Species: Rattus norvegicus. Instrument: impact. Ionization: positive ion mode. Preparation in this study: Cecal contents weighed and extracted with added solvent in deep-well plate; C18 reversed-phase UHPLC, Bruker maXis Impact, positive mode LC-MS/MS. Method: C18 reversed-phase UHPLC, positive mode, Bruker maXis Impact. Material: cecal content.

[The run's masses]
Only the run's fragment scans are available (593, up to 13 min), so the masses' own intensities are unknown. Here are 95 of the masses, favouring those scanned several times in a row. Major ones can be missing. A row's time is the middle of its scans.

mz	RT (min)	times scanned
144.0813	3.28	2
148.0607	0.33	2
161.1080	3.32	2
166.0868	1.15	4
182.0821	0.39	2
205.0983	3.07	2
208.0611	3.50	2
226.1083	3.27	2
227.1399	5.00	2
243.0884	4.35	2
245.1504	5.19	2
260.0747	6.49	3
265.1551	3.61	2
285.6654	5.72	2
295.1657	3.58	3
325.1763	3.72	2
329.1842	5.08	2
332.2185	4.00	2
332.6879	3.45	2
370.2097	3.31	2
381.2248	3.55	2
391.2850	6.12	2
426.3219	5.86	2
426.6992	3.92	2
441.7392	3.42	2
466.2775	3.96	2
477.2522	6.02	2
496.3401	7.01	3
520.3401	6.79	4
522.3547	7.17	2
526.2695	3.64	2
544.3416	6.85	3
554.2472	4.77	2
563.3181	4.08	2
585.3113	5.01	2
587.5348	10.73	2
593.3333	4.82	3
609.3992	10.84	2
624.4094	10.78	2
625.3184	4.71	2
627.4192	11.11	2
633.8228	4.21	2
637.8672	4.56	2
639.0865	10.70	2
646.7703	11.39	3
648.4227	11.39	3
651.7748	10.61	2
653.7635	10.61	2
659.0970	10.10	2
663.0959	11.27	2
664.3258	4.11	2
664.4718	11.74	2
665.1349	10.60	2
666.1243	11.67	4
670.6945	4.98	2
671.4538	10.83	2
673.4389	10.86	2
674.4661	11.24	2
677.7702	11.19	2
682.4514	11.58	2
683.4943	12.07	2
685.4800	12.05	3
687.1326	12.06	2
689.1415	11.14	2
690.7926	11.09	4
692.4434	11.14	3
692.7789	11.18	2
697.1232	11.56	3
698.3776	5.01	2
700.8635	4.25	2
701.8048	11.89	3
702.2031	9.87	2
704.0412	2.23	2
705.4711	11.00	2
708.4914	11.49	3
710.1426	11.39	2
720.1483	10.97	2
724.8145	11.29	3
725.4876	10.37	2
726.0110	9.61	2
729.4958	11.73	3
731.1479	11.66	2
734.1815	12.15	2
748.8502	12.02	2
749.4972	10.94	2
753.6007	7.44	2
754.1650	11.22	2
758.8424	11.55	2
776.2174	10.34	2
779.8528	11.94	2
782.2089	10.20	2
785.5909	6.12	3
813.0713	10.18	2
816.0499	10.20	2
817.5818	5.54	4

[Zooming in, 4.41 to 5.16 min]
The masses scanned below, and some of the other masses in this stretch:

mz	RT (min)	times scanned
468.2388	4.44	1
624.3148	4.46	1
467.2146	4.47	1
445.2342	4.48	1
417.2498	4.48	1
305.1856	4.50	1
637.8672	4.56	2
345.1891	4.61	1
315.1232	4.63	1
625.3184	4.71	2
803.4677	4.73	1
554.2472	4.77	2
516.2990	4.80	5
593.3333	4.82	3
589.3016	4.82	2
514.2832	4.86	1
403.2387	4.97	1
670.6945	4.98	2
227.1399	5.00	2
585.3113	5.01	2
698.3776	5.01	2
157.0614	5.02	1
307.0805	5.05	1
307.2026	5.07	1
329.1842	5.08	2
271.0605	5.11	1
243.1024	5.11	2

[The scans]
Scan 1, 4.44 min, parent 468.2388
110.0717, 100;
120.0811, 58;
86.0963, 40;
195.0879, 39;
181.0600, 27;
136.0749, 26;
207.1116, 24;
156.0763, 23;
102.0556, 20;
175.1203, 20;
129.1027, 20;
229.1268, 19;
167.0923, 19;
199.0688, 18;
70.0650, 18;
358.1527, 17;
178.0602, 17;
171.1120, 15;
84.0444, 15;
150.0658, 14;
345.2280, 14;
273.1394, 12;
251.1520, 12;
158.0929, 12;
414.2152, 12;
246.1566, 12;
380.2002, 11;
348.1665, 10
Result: Small ions: 120.0811 C8H10N+, 102.0556 C4H8NO2+, 86.0963 C5H12N+, 70.0650 C4H8N+.

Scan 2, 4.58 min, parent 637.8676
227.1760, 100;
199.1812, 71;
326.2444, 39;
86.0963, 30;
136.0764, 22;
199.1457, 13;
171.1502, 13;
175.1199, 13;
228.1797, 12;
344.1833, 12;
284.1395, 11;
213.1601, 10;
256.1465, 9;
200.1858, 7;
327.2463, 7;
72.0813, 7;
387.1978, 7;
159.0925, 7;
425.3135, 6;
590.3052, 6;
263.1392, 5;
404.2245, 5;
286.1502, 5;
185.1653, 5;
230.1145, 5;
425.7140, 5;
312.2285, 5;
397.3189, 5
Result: Small ions: 86.0963 C5H12N+, 72.0813 C4H10N+.

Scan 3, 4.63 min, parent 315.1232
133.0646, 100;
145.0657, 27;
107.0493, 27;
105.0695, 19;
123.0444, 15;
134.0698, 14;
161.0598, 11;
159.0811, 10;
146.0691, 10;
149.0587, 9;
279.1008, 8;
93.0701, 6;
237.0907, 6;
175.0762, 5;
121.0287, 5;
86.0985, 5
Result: Ion C18H19O5+, likely [M+H]+ of C18H18O5; structure open. Estimated probability 0.92. Class: Furanoid lignans.
Possible structures for C18H18O5 [M+H]+ (probability):
0.21 5-Hydroxyenterolactone, O=C1OCC(Cc2cccc(O)c2)C1Cc1cc(O)cc(O)c1
0.10 4'-Hydroxyenterolactone, O=C1OCC(Cc2ccc(O)c(O)c2)C1Cc1cccc(O)c1
0.08 4-Hydroxyenterolactone, O=C1OCC(Cc2cccc(O)c2)C1Cc1ccc(O)c(O)c1
0.04 2-Hydroxyenterolactone, O=C1OCC(Cc2cccc(O)c2)C1Cc1cccc(O)c1O
0.04 6-Hydroxyenterolactone, O=C1OCC(Cc2cccc(O)c2)C1Cc1cc(O)ccc1O
0.53 not listed
Peaks:
m/z 279.1008 C18H15O3+ (loss of 2 H2O)
m/z 237.0907 C16H13O2+ (loss of C2H6O3)
m/z 175.0762 C11H11O2+
m/z 161.0598 C10H9O2+
m/z 159.0811 C11H11O+
m/z 149.0587 C9H9O2+
m/z 145.0657 C10H9O+
m/z 133.0646 C9H9O+
m/z 123.0444 C7H7O2+
m/z 121.0287 C7H5O2+
m/z 107.0493 C7H7O+
m/z 105.0695 C8H9+
m/z 93.0701 C7H9+

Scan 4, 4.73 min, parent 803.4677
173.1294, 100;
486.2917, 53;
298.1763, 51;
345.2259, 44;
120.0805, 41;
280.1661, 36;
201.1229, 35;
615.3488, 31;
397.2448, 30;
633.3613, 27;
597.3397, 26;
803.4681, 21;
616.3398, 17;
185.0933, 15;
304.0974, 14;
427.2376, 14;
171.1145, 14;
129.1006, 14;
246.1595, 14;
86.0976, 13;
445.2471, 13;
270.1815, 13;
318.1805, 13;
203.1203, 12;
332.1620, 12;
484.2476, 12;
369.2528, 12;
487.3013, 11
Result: Small ions: 86.0976 C5H12N+.

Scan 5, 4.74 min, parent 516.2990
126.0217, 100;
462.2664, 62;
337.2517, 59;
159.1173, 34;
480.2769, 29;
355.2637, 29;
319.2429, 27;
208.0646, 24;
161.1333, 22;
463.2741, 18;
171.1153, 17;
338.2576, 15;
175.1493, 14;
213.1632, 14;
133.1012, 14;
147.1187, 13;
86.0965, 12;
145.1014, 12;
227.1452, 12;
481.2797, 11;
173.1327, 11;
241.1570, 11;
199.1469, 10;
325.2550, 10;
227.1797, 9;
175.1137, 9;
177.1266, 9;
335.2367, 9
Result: Ion C26H46NO7S+, likely [M+H]+ of C26H45NO7S; structure open. Estimated probability 0.96. Class: Steroids and steroid derivatives.
Peaks:
m/z 480.2769 C26H42NO5S+ (loss of 2 H2O)
m/z 463.2741 C23H43O7S+ (loss of C3H3N)
m/z 462.2664 C26H40NO4S+ (loss of 3 H2O)
m/z 337.2517 C24H33O+
m/z 335.2367 C24H31O+
m/z 241.1570 C17H21O+
m/z 227.1797 C17H23+
m/z 213.1632 C16H21+
m/z 208.0646 C7H14NO4S+
m/z 199.1469 C15H19+
m/z 177.1266 C12H17O+
m/z 175.1493 C13H19+
m/z 173.1327 C13H17+
m/z 161.1333 C12H17+
m/z 159.1173 C12H15+
m/z 145.1014 C11H13+
m/z 133.1012 C10H13+
m/z 126.0217 C2H8NO3S+
m/z 86.0965 C5H12N+

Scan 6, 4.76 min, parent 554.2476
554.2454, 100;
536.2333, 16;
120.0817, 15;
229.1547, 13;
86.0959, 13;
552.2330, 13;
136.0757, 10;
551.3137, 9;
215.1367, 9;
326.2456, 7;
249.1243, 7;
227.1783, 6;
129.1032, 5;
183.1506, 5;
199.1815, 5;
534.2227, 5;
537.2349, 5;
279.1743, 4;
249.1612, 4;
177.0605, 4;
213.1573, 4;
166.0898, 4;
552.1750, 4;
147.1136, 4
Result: Ranked ion formulas (unconfirmed): C27H37N3NaO8+ 0.11. Small ions: 120.0817 C8H10N+, 86.0959 C5H12N+.

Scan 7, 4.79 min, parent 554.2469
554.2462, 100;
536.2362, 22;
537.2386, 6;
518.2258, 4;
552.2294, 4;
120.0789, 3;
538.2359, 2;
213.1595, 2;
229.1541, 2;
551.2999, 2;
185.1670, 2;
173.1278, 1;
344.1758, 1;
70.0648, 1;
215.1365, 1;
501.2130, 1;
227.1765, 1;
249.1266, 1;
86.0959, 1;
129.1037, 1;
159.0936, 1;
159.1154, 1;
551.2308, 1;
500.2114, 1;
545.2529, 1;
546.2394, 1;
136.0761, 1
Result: Mass differences fit H2O to 536.2362, 2 H2O to 518.2258. Small ions: 129.1037 C6H13N2O+, 86.0959 C5H12N+, 70.0648 C4H8N+.

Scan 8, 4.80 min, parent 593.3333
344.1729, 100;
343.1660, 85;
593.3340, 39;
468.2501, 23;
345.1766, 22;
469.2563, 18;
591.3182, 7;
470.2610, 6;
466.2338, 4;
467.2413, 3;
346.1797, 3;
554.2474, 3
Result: Ion C33H45N4O6+, likely [M+H]+ of C33H44N4O6; structure open. Estimated probability 0.88.
Possible structures for C33H44N4O6 [M+H]+ (probability):
0.12 CCC1=C(C)C(=O)NC1CC1=NC(=Cc2[nH]c(CC3NC(=O)C(CC)C3C)c(C)c2CCC(=O)O)C(CCC(=O)O)=C1C (in silico)
0.04 CCC=C(C)C(Cc1[nH]c(C=C2N=C(CC3NC(=O)C(C)=C3CC)C(C)=C2CCC(=O)O)c(CCC(=O)O)c1C)NC=O
0.84 not listed
Peaks:
m/z 593.3340 precursor
m/z 469.2563 C28H37O6+
m/z 343.1660 C19H23N2O4+

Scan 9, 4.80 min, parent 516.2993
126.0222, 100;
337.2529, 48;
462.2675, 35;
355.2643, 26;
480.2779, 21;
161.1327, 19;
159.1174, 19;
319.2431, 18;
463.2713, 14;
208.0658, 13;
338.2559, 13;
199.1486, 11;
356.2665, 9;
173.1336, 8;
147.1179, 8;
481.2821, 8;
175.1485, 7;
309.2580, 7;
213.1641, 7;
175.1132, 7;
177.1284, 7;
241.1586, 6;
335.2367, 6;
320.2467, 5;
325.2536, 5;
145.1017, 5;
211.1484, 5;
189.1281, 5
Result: C26H45NO7S, seen as [M+H]+. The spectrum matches taurohyocholic acid, OC1CCC2(C)C(C1)C(O)C(O)C1C3CCC(C(C)CCC(=O)NCCS(=O)(=O)O)C3(C)CCC12 (MSI level 2). Regioisomers cannot be ruled out by MS2. Compound class: Lipids and lipid-like molecules > Steroids and steroid derivatives.
Peaks:
m/z 480.2779 C26H42NO5S+ (loss of 2 H2O)
m/z 462.2675 C26H40NO4S+ (loss of 3 H2O)
m/z 337.2529 C24H33O+
m/z 309.2580 C23H33+
m/z 241.1586 C17H21O+
m/z 213.1641 C16H21+
m/z 211.1484 C16H19+
m/z 208.0658 C7H14NO4S+ (*C(C)CCC(=O)NCCS(=O)(=O)O)
m/z 199.1486 C15H19+
m/z 189.1281 C13H17O+
m/z 177.1284 C12H17O+
m/z 175.1485 C13H19+
m/z 175.1132 C12H15O+
m/z 173.1336 C13H17+
m/z 161.1327 C12H17+
m/z 159.1174 C12H15+
m/z 147.1179 C11H15+
m/z 145.1017 C11H13+
m/z 126.0222 C2H8NO3S+

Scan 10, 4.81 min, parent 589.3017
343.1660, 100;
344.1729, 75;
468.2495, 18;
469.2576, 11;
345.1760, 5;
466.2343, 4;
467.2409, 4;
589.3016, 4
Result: [M+H]+ of C33H40N4O6; best candidate, uncertain: C=CC1=C(C)C(CC2=NC(=Cc3[nH]c(CC4NC(=O)C(C)=C4CC)c(C)c3CCC(=O)O)C(CCC(=O)O)=C2C)NC1=O. Estimated probability 0.55. Class: Tetrapyrroles and derivatives.
Possible structures for C33H40N4O6 [M+H]+ (probability):
0.55 C=CC1=C(C)C(CC2=NC(=Cc3[nH]c(CC4NC(=O)C(C)=C4CC)c(C)c3CCC(=O)O)C(CCC(=O)O)=C2C)NC1=O
0.45 not listed
Peaks:
m/z 589.3016 precursor
m/z 468.2495 C26H34N3O5+
m/z 343.1660 C19H23N2O4+

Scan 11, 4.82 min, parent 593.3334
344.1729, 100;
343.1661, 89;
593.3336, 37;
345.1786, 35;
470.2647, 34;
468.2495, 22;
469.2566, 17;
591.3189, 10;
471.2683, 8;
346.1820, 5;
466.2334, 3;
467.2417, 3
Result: Ion C33H45N4O6+, likely [M+H]+ of C33H44N4O6; structure open. Estimated probability 0.88.
Possible structures for C33H44N4O6 [M+H]+ (probability):
0.12 CCC1=C(C)C(=O)NC1CC1=NC(=Cc2[nH]c(CC3NC(=O)C(CC)C3C)c(C)c2CCC(=O)O)C(CCC(=O)O)=C1C (in silico)
0.04 CCC=C(C)C(Cc1[nH]c(C=C2N=C(CC3NC(=O)C(C)=C3CC)C(C)=C2CCC(=O)O)c(CCC(=O)O)c1C)NC=O
0.84 not listed
Peaks:
m/z 593.3336 precursor
m/z 470.2647 C26H36N3O5+
m/z 469.2566 C28H37O6+
m/z 468.2495 C26H34N3O5+
m/z 343.1661 C19H23N2O4+

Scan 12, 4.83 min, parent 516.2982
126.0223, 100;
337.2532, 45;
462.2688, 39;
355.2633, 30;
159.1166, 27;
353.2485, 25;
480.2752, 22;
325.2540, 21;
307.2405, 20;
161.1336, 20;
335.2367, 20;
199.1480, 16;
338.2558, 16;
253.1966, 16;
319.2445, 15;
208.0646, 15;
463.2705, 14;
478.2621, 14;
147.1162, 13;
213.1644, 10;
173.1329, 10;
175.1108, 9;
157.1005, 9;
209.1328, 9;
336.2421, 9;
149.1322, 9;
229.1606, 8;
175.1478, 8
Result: Ion C26H46NO7S+, likely [M+H]+ of C26H45NO7S; structure open. Estimated probability 0.93. Class: Steroids and steroid derivatives.
Peaks:
m/z 480.2752 C26H42NO5S+ (loss of 2 H2O)
m/z 462.2688 C26H40NO4S+ (loss of 3 H2O)
m/z 355.2633 C24H35O2+
m/z 337.2532 C24H33O+
m/z 335.2367 C24H31O+
m/z 307.2405 C23H31+
m/z 213.1644 C16H21+
m/z 209.1328 C16H17+
m/z 208.0646 C7H14NO4S+
m/z 199.1480 C15H19+
m/z 175.1478 C13H19+
m/z 175.1108 C12H15O+
m/z 173.1329 C13H17+
m/z 161.1336 C12H17+
m/z 159.1166 C12H15+
m/z 157.1005 C12H13+
m/z 149.1322 C11H17+
m/z 147.1162 C11H15+
m/z 126.0223 C2H8NO3S+

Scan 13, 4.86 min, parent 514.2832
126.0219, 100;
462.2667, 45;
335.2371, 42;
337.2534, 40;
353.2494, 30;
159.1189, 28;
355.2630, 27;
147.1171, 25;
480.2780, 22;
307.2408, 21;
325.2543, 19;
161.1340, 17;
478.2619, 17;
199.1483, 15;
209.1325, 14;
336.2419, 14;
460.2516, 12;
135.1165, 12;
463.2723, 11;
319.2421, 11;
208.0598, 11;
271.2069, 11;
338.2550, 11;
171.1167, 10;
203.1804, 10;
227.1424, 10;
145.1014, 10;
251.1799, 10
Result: Tentative composition C26H44NO7S+. Estimated probability 0.88. Class: Steroids and steroid derivatives.
Peaks:
m/z 478.2619 C26H40NO5S+ (loss of 2 H2O)
m/z 460.2516 C26H38NO4S+ (loss of 3 H2O)
m/z 355.2630 C24H35O2+
m/z 335.2371 C24H31O+
m/z 319.2421 C24H31+
m/z 307.2408 C23H31+
m/z 251.1799 C19H23+
m/z 227.1424 C16H19O+
m/z 209.1325 C16H17+
m/z 208.0598 C10H10NO4+
m/z 203.1804 C15H23+
m/z 199.1483 C15H19+
m/z 171.1167 C13H15+
m/z 161.1340 C12H17+
m/z 147.1171 C11H15+
m/z 145.1014 C11H13+
m/z 135.1165 C10H15+
m/z 126.0219 C2H8NO3S+

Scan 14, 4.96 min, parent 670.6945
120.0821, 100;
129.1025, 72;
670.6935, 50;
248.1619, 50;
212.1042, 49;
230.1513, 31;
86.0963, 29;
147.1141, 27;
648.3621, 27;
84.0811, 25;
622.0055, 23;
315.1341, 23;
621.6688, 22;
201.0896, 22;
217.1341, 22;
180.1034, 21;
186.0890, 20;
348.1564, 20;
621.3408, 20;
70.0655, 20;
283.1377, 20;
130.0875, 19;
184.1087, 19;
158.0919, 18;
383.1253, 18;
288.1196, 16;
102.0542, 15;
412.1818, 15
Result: Small ions: 102.0542 C4H8NO2+, 86.0963 C5H12N+, 84.0811 C5H10N+, 70.0655 C4H8N+.

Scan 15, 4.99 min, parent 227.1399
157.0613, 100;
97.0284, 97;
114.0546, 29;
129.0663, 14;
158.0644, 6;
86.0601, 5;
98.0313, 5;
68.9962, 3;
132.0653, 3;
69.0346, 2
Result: Ion C11H19N2O3+, likely [M+H]+ of C11H18N2O3; structure open. Estimated probability 1.00. Class: Azolidines.
Peaks:
m/z 157.0613 C6H9N2O3+ (loss of C5H10)
m/z 129.0663 C5H9N2O2+ (loss of C6H10O)
m/z 114.0546 C5H8NO2+
m/z 97.0284 C5H5O2+
m/z 86.0601 C4H8NO+

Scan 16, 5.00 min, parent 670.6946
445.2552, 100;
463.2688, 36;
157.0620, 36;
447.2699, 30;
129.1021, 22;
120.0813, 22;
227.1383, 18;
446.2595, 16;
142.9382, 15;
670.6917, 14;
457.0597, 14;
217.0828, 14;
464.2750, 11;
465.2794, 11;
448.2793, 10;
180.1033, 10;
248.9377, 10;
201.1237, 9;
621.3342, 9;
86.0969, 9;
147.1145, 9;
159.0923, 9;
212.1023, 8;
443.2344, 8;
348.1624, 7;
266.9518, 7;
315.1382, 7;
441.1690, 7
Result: Small ions: 120.0813 C8H10N+, 86.0969 C5H12N+.

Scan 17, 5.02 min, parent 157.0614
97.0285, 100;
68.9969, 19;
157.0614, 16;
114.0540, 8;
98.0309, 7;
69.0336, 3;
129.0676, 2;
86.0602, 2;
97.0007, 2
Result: Composition C6H9N2O3+; not identified further. Estimated probability 1.00. Class: Diazines. May be an in-source fragment.
Peaks:
m/z 157.0614 precursor
m/z 114.0540 C5H8NO2+ (loss of HNCO)
m/z 97.0285 C5H5O2+ (loss of CH4N2O)
m/z 68.9969 C3HO2+ (loss of C3H8N2O)

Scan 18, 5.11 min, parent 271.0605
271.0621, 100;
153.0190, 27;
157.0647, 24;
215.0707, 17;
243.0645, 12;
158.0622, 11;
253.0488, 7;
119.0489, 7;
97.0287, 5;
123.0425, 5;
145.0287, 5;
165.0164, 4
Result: Composition C15H11O5+; not identified further. Estimated probability 1.00.
Peaks:
m/z 271.0621 precursor
m/z 253.0488 C15H9O4+ (loss of H2O)
m/z 243.0645 C14H11O4+ (loss of CO)
m/z 215.0707 C13H11O3+ (loss of C2O2)
m/z 157.0647 C11H9O+
m/z 153.0190 C7H5O4+
m/z 145.0287 C9H5O2+
m/z 119.0489 C8H7O+
m/z 97.0287 C5H5O2+

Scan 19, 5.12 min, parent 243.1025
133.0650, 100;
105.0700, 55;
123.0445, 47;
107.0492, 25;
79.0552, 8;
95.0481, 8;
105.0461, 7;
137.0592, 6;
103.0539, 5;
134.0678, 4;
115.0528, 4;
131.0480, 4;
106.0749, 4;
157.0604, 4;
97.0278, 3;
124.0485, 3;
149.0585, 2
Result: C15H14O3, seen as [M+H]+. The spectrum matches Equol, Oc1ccc(C2COc3cc(O)ccc3C2)cc1 (MSI level 2). Regioisomers cannot be ruled out by MS2.
Peaks:
m/z 149.0585 C9H9O2+ (*C1COc2cc(O)ccc2C1)
m/z 133.0650 C9H9O+
m/z 123.0445 C7H7O2+
m/z 107.0492 C7H7O+ hydroxybenzyl
m/z 105.0700 C8H9+
m/z 103.0539 C8H7+
m/z 95.0481 C6H7O+ (*c1ccc(O)cc1)
m/z 79.0552 C6H7+

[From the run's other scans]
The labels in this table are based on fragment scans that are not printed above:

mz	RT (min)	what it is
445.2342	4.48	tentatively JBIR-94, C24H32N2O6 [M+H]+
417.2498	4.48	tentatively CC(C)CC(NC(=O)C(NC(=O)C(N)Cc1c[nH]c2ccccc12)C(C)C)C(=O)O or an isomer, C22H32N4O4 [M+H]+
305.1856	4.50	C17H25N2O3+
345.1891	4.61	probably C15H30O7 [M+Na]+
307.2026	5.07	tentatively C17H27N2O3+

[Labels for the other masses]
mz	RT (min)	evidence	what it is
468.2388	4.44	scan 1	unassigned
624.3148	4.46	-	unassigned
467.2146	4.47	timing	probably [M+Na]+ of the molecule that gives 445.2342 (tentatively JBIR-94)
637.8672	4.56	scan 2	unassigned
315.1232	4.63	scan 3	probably C18H18O5 [M+H]+
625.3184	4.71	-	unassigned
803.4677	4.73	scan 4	unassigned
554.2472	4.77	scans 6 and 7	unassigned
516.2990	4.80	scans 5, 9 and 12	putatively taurohyocholic acid, C26H45NO7S [M+H]+
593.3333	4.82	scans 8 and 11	probably C33H44N4O6 [M+H]+
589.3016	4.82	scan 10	tentatively C=CC1=C(C)C(CC2=NC(=Cc3[nH]c(CC4NC(=O)C(C)=C4CC)c(C)c3CCC(=O)O)C(CCC(=O)O)=C2C)NC1=O, C33H40N4O6 [M+H]+
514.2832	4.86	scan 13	tentatively C26H44NO7S+
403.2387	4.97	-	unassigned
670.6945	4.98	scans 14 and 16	unassigned
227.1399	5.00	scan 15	probably C11H18N2O3 [M+H]+
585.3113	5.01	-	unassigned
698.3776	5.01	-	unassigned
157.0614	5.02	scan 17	C6H9N2O3+
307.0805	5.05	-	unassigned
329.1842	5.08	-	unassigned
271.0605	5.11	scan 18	C15H11O5+
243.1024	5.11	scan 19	putatively Equol, C15H14O3 [M+H]+

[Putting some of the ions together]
- At 4.48 min, 2 masses probably come from one molecule, tentatively JBIR-94 (C24H32N2O6): 445.2342 [M+H]+ and 467.2146 [M+Na]+.